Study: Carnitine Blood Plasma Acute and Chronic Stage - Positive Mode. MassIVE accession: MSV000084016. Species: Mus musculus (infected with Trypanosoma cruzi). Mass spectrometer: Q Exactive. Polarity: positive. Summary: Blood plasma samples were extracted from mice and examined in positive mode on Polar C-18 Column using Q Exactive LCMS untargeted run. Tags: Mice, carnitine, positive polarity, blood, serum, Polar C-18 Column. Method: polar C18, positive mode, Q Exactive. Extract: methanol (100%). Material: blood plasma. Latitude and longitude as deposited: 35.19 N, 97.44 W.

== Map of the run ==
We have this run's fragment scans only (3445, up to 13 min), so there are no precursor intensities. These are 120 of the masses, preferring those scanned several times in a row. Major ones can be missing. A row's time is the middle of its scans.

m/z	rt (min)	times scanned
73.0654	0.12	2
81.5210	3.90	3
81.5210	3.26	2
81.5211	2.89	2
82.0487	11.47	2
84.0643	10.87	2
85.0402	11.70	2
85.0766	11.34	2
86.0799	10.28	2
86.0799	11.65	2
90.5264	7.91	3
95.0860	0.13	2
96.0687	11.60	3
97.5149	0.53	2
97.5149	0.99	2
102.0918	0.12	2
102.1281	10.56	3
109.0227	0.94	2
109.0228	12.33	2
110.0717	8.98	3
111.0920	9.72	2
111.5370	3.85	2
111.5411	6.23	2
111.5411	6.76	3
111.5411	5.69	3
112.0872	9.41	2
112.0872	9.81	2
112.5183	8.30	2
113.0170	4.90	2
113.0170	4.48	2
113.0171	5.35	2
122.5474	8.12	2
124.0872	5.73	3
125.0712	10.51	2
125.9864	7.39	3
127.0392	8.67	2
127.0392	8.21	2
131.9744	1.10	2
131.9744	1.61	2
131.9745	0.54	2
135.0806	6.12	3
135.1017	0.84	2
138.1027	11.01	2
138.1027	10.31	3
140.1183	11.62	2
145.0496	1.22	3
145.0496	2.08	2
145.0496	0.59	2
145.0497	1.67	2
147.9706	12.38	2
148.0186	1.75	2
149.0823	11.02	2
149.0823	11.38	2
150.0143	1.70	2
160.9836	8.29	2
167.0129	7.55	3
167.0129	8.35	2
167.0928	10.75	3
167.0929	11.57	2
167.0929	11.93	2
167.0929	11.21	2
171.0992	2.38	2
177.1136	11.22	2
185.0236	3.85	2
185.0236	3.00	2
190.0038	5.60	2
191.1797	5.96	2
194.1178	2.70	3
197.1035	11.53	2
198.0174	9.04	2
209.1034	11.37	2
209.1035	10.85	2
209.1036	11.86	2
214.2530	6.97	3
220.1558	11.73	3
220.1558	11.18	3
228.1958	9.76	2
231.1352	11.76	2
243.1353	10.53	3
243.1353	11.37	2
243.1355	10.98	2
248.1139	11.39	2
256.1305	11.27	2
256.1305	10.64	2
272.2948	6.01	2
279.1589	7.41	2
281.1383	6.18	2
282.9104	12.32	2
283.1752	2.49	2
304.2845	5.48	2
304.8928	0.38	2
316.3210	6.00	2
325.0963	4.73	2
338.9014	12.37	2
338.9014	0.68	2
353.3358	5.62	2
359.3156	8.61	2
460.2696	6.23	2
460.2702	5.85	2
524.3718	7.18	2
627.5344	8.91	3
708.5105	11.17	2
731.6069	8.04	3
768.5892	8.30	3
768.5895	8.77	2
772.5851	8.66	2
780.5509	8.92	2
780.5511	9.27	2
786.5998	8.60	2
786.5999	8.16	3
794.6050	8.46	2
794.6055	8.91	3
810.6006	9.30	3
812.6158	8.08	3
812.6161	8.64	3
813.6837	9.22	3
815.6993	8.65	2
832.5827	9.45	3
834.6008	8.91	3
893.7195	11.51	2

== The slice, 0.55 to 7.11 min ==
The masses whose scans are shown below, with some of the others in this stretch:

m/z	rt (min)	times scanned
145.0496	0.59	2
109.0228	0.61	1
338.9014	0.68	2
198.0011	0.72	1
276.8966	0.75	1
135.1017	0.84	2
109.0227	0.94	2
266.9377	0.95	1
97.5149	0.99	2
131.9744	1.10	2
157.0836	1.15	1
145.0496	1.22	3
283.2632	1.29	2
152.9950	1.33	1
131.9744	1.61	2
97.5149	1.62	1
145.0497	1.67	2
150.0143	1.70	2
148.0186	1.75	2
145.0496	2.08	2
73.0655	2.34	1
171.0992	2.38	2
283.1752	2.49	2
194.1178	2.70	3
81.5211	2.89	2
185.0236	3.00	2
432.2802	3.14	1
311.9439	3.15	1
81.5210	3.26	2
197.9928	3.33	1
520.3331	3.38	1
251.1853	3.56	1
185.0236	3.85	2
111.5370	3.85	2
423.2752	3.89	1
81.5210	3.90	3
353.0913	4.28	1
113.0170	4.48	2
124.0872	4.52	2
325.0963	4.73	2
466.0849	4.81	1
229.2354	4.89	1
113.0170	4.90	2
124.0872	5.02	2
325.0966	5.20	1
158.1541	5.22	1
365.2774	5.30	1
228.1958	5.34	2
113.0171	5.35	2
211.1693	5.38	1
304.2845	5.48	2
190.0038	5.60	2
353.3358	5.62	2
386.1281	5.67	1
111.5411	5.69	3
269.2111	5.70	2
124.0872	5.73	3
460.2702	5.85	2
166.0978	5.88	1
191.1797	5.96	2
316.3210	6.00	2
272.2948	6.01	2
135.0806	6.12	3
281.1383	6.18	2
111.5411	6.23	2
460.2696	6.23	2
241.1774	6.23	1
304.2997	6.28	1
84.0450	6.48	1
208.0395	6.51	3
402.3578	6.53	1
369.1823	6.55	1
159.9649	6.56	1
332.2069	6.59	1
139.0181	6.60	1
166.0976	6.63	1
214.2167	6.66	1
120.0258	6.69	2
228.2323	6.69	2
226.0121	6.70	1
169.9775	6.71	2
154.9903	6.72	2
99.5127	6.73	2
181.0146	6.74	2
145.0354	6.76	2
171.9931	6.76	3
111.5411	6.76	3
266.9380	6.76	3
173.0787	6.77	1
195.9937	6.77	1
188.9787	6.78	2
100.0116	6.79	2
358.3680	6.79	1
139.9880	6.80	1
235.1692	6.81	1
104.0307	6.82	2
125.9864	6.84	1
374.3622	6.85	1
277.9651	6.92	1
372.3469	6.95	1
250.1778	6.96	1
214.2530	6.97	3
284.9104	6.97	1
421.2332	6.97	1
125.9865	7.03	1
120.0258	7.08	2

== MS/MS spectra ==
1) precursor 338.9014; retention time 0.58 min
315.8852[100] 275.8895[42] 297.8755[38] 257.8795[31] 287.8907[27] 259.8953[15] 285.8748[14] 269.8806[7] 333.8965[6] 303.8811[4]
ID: Reads as inorganic or metal-containing ion. (p = 0.80)

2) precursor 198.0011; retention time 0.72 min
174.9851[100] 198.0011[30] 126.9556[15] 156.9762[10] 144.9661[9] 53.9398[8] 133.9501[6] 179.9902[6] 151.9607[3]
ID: Reads as inorganic or metal-containing ion. (p = 0.80)

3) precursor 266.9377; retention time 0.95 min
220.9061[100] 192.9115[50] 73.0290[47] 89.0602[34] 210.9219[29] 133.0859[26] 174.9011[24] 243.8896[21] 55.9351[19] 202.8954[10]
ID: Reads as inorganic or metal-containing ion. (p = 0.80)

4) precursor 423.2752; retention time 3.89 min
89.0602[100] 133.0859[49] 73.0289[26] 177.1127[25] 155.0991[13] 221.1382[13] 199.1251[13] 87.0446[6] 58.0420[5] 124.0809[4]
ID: Low-mass fragments fit 89.0602 C4H9O2+, 87.0446 C4H7O2+, 73.0289 C3H5O2+. Commonly read as 89.0602 (polyethylene glycol unit), though other structures fit. Formula candidates: C24H39O6+, score 0.32.

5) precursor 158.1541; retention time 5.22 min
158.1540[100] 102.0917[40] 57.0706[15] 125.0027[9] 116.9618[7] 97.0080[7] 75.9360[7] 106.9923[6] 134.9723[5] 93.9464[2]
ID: Likely formula C9H19NO ([M+H]+, ion C9H20NO+). (p = 0.84).
Fragment ions: m/z 158.1540 C9H20NO+ precursor; m/z 102.0917 C5H12NO+; m/z 57.0706 C4H9+

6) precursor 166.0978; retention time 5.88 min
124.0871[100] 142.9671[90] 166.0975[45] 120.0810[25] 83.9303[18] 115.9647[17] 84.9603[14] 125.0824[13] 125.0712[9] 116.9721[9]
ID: Best ion formula, uncertain: C8H12N3O+.

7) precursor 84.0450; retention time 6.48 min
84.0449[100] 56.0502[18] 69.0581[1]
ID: Likely formula C4H5NO ([M+H]+, ion C4H6NO+). (p = 0.80).
Fragment ions: m/z 84.0449 C4H6NO+ precursor; m/z 56.0502 C3H6N+

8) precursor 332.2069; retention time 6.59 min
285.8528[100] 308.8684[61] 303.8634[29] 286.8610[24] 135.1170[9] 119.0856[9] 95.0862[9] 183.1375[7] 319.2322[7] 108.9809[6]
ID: Best ion formula, uncertain: C16H30NO6+. This spectrum alone may not be enough to confirm it. Much of the strong signal is not assigned to this ion.

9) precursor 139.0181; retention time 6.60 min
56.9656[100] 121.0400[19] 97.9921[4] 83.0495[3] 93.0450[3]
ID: Likely calcium adduct ion: CaC4H7N2O+. This scan alone may not settle the call. (p = 0.90)

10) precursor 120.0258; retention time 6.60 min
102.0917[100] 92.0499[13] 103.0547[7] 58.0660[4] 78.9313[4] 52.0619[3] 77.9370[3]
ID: No confident match or formula.

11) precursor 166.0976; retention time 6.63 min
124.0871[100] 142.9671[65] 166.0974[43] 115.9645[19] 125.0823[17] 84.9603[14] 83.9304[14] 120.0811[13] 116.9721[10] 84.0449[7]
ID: Best ion formula, uncertain: C8H12N3O+.

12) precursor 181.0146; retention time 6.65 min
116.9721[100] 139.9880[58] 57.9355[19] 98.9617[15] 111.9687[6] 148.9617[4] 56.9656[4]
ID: Reads as inorganic or metal-containing ion. (p = 0.80)

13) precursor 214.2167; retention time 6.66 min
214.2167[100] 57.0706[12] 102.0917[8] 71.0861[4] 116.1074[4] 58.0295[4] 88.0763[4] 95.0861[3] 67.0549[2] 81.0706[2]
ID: [M+H]+ of C13H27NO; a weak lead is N-methyldodecanamide, CCCCCCCCCCCC(=O)NC or something close to it. (p = 0.53). Class: Fatty Acyls.
Fragment ions: m/z 214.2167 C13H28NO+ precursor; m/z 116.1074 C6H14NO+; m/z 102.0917 C5H12NO+; m/z 95.0861 C7H11+; m/z 88.0763 C4H10NO+; m/z 81.0706 C6H9+; m/z 71.0861 C5H11+; m/z 67.0549 C5H7+; m/z 58.0295 C2H4NO+; m/z 57.0706 C4H9+

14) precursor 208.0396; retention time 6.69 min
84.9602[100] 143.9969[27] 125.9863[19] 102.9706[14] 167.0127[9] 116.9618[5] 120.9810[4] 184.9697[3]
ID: Likely calcium adduct ion: CaC7H10N3O2+. (p = 0.80)

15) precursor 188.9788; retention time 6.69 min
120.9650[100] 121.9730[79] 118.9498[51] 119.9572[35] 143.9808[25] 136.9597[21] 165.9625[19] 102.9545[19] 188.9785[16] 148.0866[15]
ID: Reads as inorganic or metal-containing ion. (p = 0.80)

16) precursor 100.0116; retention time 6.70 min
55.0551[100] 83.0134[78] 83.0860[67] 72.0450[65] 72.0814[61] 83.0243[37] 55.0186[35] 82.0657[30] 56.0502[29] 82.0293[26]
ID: No confident match or formula.

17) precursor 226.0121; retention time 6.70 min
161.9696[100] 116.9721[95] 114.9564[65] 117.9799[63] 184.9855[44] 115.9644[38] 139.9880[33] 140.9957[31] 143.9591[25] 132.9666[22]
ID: Reads as inorganic or metal-containing ion. (p = 0.80)

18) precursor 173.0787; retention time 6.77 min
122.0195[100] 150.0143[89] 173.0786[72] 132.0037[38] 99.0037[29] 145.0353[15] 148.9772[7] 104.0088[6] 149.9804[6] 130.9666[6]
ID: Composition C6H14NaO4+; not identified further. Another ion of the same compound would help confirm this. Much of the strong signal is not assigned to this ion.

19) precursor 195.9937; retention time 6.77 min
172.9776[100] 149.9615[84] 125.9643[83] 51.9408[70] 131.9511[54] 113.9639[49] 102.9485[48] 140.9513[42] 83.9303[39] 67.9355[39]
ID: Reads as inorganic or metal-containing ion. (p = 0.80)

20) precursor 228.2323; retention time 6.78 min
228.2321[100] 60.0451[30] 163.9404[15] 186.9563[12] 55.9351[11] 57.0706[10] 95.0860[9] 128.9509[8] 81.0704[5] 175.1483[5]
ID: Likely formula C14H29NO ([M+H]+, ion C14H30NO+).

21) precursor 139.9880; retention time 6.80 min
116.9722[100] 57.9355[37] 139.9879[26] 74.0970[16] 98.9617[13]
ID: Reads as inorganic or metal-containing ion. This scan alone may not settle the call. (p = 0.78)

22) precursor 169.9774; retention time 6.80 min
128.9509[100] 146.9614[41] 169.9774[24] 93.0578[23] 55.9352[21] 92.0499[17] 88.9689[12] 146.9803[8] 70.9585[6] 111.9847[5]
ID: Reads as inorganic or metal-containing ion. (p = 0.80)

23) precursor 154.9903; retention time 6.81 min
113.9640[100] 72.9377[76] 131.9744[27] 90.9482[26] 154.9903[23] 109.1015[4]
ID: Reads as inorganic or metal-containing ion. (p = 0.80)

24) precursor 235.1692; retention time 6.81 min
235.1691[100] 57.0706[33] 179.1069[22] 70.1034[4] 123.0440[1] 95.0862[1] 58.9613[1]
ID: Likely 3,5-Ditert-butyl-4-hydroxybenzaldehyde, CC(C)(C)c1cc(C=O)cc(C(C)(C)C)c1O (C15H22O2, [M+H]+). (p = 0.87).
Candidates for C15H22O2 [M+H]+, with the chance of each: 3,5-Ditert-butyl-4-hydroxybenzaldehyde, CC(C)(C)c1cc(C=O)cc(C(C)(C)C)c1O 0.87; 3,5-Di-tert-butylsalicylaldehyde, CC(C)(C)c1cc(C=O)c(O)c(C(C)(C)C)c1 0.06; none of these 0.07
Fragment ions: m/z 235.1691 C15H23O2+ precursor; m/z 179.1069 C11H15O2+ from *c1cc(C=O)cc(C(C)(C)C)c1O; m/z 57.0706 C4H9+ from *C(C)(C)C

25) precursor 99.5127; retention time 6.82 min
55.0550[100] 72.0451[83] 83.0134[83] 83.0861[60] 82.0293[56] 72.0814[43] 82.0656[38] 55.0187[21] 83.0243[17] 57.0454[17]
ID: No annotation.

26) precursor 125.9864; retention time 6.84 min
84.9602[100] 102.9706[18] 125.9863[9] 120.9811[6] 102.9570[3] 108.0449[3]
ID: Likely calcium adduct ion: CaC3H4NO2+. (p = 0.65)

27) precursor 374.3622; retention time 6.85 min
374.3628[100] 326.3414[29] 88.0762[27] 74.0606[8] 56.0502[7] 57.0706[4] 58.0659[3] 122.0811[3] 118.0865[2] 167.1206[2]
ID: [M+H]+ of C22H47NO3; a weak lead is N,N-bis(2-hydroxyethyl)octadecan-1-amine oxide, CCCCCCCCCCCCCCCCCC[N+]([O-])(CCO)CCO or something close to it. (p = 0.58). Class: Organonitrogen compounds.
Fragment ions: m/z 374.3628 C22H48NO3+ precursor; m/z 326.3414 C21H44NO+; m/z 122.0811 C4H12NO3+; m/z 118.0865 C5H12NO2+; m/z 88.0762 C4H10NO+; m/z 74.0606 C3H8NO+; m/z 58.0659 C3H8N+; m/z 57.0706 C4H9+; m/z 56.0502 C3H6N+

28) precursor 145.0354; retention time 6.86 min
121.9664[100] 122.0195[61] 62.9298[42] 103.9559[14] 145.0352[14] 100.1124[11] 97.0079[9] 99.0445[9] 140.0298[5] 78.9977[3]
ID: No confident match or formula.

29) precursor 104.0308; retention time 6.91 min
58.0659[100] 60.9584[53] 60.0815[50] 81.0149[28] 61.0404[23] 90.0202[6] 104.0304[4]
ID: Not annotated.

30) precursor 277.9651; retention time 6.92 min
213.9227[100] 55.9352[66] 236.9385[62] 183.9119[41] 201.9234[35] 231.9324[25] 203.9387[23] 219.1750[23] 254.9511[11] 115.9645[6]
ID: Reads as inorganic or metal-containing ion. (p = 0.80)

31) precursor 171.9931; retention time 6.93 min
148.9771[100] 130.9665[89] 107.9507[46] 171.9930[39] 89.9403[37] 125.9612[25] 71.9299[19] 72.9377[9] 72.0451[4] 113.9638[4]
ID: Reads as inorganic or metal-containing ion. (p = 0.80)

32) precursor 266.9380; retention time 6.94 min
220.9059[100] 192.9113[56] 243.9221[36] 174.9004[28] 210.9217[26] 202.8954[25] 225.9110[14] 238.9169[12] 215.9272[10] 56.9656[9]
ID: Reads as inorganic or metal-containing ion. (p = 0.80)

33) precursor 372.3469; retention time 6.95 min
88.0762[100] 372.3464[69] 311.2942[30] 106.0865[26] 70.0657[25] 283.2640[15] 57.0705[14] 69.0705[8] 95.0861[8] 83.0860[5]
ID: Likely formula C22H45NO3 ([M+H]+, ion C22H46NO3+). (p = 0.90). Class: Fatty Acyls.
Fragment ions: m/z 372.3464 C22H46NO3+ precursor; m/z 311.2942 C20H39O2+; m/z 283.2640 C18H35O2+; m/z 106.0865 C4H12NO2+; m/z 95.0861 C7H11+; m/z 88.0762 C4H10NO+; m/z 83.0860 C6H11+; m/z 70.0657 C4H8N+; m/z 69.0705 C5H9+; m/z 57.0705 C4H9+

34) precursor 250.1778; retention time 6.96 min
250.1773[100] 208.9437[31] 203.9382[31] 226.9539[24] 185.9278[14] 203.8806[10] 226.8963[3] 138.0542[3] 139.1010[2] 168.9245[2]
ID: Reads as inorganic or metal-containing ion. (p = 0.80)

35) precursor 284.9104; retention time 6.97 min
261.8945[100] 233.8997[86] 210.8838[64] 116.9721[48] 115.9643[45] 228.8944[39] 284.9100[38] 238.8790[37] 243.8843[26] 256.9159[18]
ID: Reads as inorganic or metal-containing ion. (p = 0.80)

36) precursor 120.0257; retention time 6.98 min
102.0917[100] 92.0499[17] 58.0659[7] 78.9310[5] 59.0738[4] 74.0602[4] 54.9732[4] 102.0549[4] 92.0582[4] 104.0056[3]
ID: Unassigned.

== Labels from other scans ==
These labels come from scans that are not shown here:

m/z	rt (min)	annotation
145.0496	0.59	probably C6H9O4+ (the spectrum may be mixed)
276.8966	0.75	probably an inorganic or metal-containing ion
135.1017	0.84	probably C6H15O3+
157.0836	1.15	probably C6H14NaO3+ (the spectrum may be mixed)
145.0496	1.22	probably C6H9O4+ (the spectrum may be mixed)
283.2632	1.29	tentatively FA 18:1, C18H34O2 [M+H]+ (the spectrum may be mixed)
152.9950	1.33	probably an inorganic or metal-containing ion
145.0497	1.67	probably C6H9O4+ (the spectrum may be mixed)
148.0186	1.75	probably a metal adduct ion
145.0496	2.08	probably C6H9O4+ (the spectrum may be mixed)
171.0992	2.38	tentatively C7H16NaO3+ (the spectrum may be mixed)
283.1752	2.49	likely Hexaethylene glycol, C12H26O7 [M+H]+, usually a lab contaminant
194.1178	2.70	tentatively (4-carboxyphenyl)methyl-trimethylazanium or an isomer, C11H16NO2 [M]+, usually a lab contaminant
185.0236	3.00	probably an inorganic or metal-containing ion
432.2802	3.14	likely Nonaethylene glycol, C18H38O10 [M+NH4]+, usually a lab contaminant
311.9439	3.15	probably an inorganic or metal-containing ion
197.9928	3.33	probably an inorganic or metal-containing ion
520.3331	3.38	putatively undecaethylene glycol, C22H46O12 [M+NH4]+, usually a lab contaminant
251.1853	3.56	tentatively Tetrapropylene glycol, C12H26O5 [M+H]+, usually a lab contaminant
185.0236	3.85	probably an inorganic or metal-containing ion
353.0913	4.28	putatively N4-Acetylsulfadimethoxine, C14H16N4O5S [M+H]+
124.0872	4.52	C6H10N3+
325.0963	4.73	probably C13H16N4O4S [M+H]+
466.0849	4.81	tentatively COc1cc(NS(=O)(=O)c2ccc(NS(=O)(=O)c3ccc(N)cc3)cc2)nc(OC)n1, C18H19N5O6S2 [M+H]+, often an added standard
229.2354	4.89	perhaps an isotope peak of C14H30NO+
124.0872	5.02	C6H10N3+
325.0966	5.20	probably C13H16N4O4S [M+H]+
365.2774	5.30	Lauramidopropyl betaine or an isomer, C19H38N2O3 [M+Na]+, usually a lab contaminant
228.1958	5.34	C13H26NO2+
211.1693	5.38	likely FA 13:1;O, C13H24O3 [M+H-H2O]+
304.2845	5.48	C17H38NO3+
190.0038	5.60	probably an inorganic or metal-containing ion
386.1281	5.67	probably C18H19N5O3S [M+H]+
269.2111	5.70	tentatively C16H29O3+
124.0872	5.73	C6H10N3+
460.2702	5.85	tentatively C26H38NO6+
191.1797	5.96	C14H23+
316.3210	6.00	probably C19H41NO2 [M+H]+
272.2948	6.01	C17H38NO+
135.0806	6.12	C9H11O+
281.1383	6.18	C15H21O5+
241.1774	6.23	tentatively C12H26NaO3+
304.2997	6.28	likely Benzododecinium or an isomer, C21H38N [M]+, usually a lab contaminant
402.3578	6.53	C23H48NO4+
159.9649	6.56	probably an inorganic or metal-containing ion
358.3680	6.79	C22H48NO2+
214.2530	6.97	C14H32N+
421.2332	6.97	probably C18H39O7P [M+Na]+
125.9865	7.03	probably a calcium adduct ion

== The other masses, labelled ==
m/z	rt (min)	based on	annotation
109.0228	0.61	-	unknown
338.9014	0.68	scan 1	probably an inorganic or metal-containing ion
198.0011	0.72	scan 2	probably an inorganic or metal-containing ion
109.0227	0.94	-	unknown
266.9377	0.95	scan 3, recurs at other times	probably an inorganic or metal-containing ion (perhaps background, or a peak's tail)
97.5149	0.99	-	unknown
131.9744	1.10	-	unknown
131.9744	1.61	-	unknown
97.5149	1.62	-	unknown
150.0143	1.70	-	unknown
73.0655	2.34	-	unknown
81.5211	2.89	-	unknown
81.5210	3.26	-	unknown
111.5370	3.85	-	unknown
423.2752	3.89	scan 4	unknown
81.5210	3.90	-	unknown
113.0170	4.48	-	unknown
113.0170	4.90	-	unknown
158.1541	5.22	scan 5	probably C9H19NO [M+H]+
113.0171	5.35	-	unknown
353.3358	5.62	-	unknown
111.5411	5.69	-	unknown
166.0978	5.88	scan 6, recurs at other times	tentatively C8H12N3O+ (perhaps background, or a peak's tail)
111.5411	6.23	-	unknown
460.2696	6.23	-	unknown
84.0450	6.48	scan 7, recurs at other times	probably C4H5NO [M+H]+ (perhaps background, or a peak's tail)
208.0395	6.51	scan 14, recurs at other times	probably a calcium adduct ion (perhaps background, or a peak's tail)
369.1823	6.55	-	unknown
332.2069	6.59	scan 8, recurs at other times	tentatively C16H30NO6+ (the spectrum may be mixed) (perhaps background, or a peak's tail)
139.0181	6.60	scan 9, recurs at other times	probably a calcium adduct ion (perhaps background, or a peak's tail)
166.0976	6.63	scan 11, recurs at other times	tentatively C8H12N3O+ (perhaps background, or a peak's tail)
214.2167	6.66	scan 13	tentatively N-methyldodecanamide or an isomer, C13H27NO [M+H]+
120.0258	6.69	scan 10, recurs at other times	unknown (perhaps background, or a peak's tail)
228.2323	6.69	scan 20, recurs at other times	probably C14H29NO [M+H]+ (perhaps background, or a peak's tail)
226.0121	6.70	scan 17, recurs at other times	probably an inorganic or metal-containing ion (perhaps background, or a peak's tail)
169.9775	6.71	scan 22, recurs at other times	probably an inorganic or metal-containing ion (perhaps background, or a peak's tail)
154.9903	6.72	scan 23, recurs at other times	probably an inorganic or metal-containing ion (perhaps background, or a peak's tail)
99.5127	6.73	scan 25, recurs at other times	unknown (perhaps background, or a peak's tail)
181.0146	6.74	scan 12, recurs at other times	probably an inorganic or metal-containing ion (perhaps background, or a peak's tail)
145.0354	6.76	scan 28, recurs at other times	unknown (perhaps background, or a peak's tail)
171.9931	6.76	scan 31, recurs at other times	probably an inorganic or metal-containing ion (perhaps background, or a peak's tail)
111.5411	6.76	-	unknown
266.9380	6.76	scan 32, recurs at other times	probably an inorganic or metal-containing ion (perhaps background, or a peak's tail)
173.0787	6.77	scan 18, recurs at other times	probably C6H14NaO4+ (the spectrum may be mixed) (perhaps background, or a peak's tail)
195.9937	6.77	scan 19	probably an inorganic or metal-containing ion
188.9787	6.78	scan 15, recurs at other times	probably an inorganic or metal-containing ion (perhaps background, or a peak's tail)
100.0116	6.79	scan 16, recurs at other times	unknown (perhaps background, or a peak's tail)
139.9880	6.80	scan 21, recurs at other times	probably an inorganic or metal-containing ion (perhaps background, or a peak's tail)
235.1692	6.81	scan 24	likely 3,5-Ditert-butyl-4-hydroxybenzaldehyde, C15H22O2 [M+H]+, usually a lab contaminant
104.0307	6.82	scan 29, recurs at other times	unknown (perhaps background, or a peak's tail)
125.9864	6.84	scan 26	probably a calcium adduct ion
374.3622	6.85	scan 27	tentatively N,N-bis(2-hydroxyethyl)octadecan-1-amine oxide or an isomer, C22H47NO3 [M+H]+, usually a lab contaminant
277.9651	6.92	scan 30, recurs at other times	probably an inorganic or metal-containing ion (perhaps background, or a peak's tail)
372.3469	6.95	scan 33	probably C22H45NO3 [M+H]+
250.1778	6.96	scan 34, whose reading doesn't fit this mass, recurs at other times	unknown (perhaps background, or a peak's tail)
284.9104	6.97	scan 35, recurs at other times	probably an inorganic or metal-containing ion (perhaps background, or a peak's tail)
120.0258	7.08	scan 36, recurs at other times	unknown (perhaps background, or a peak's tail)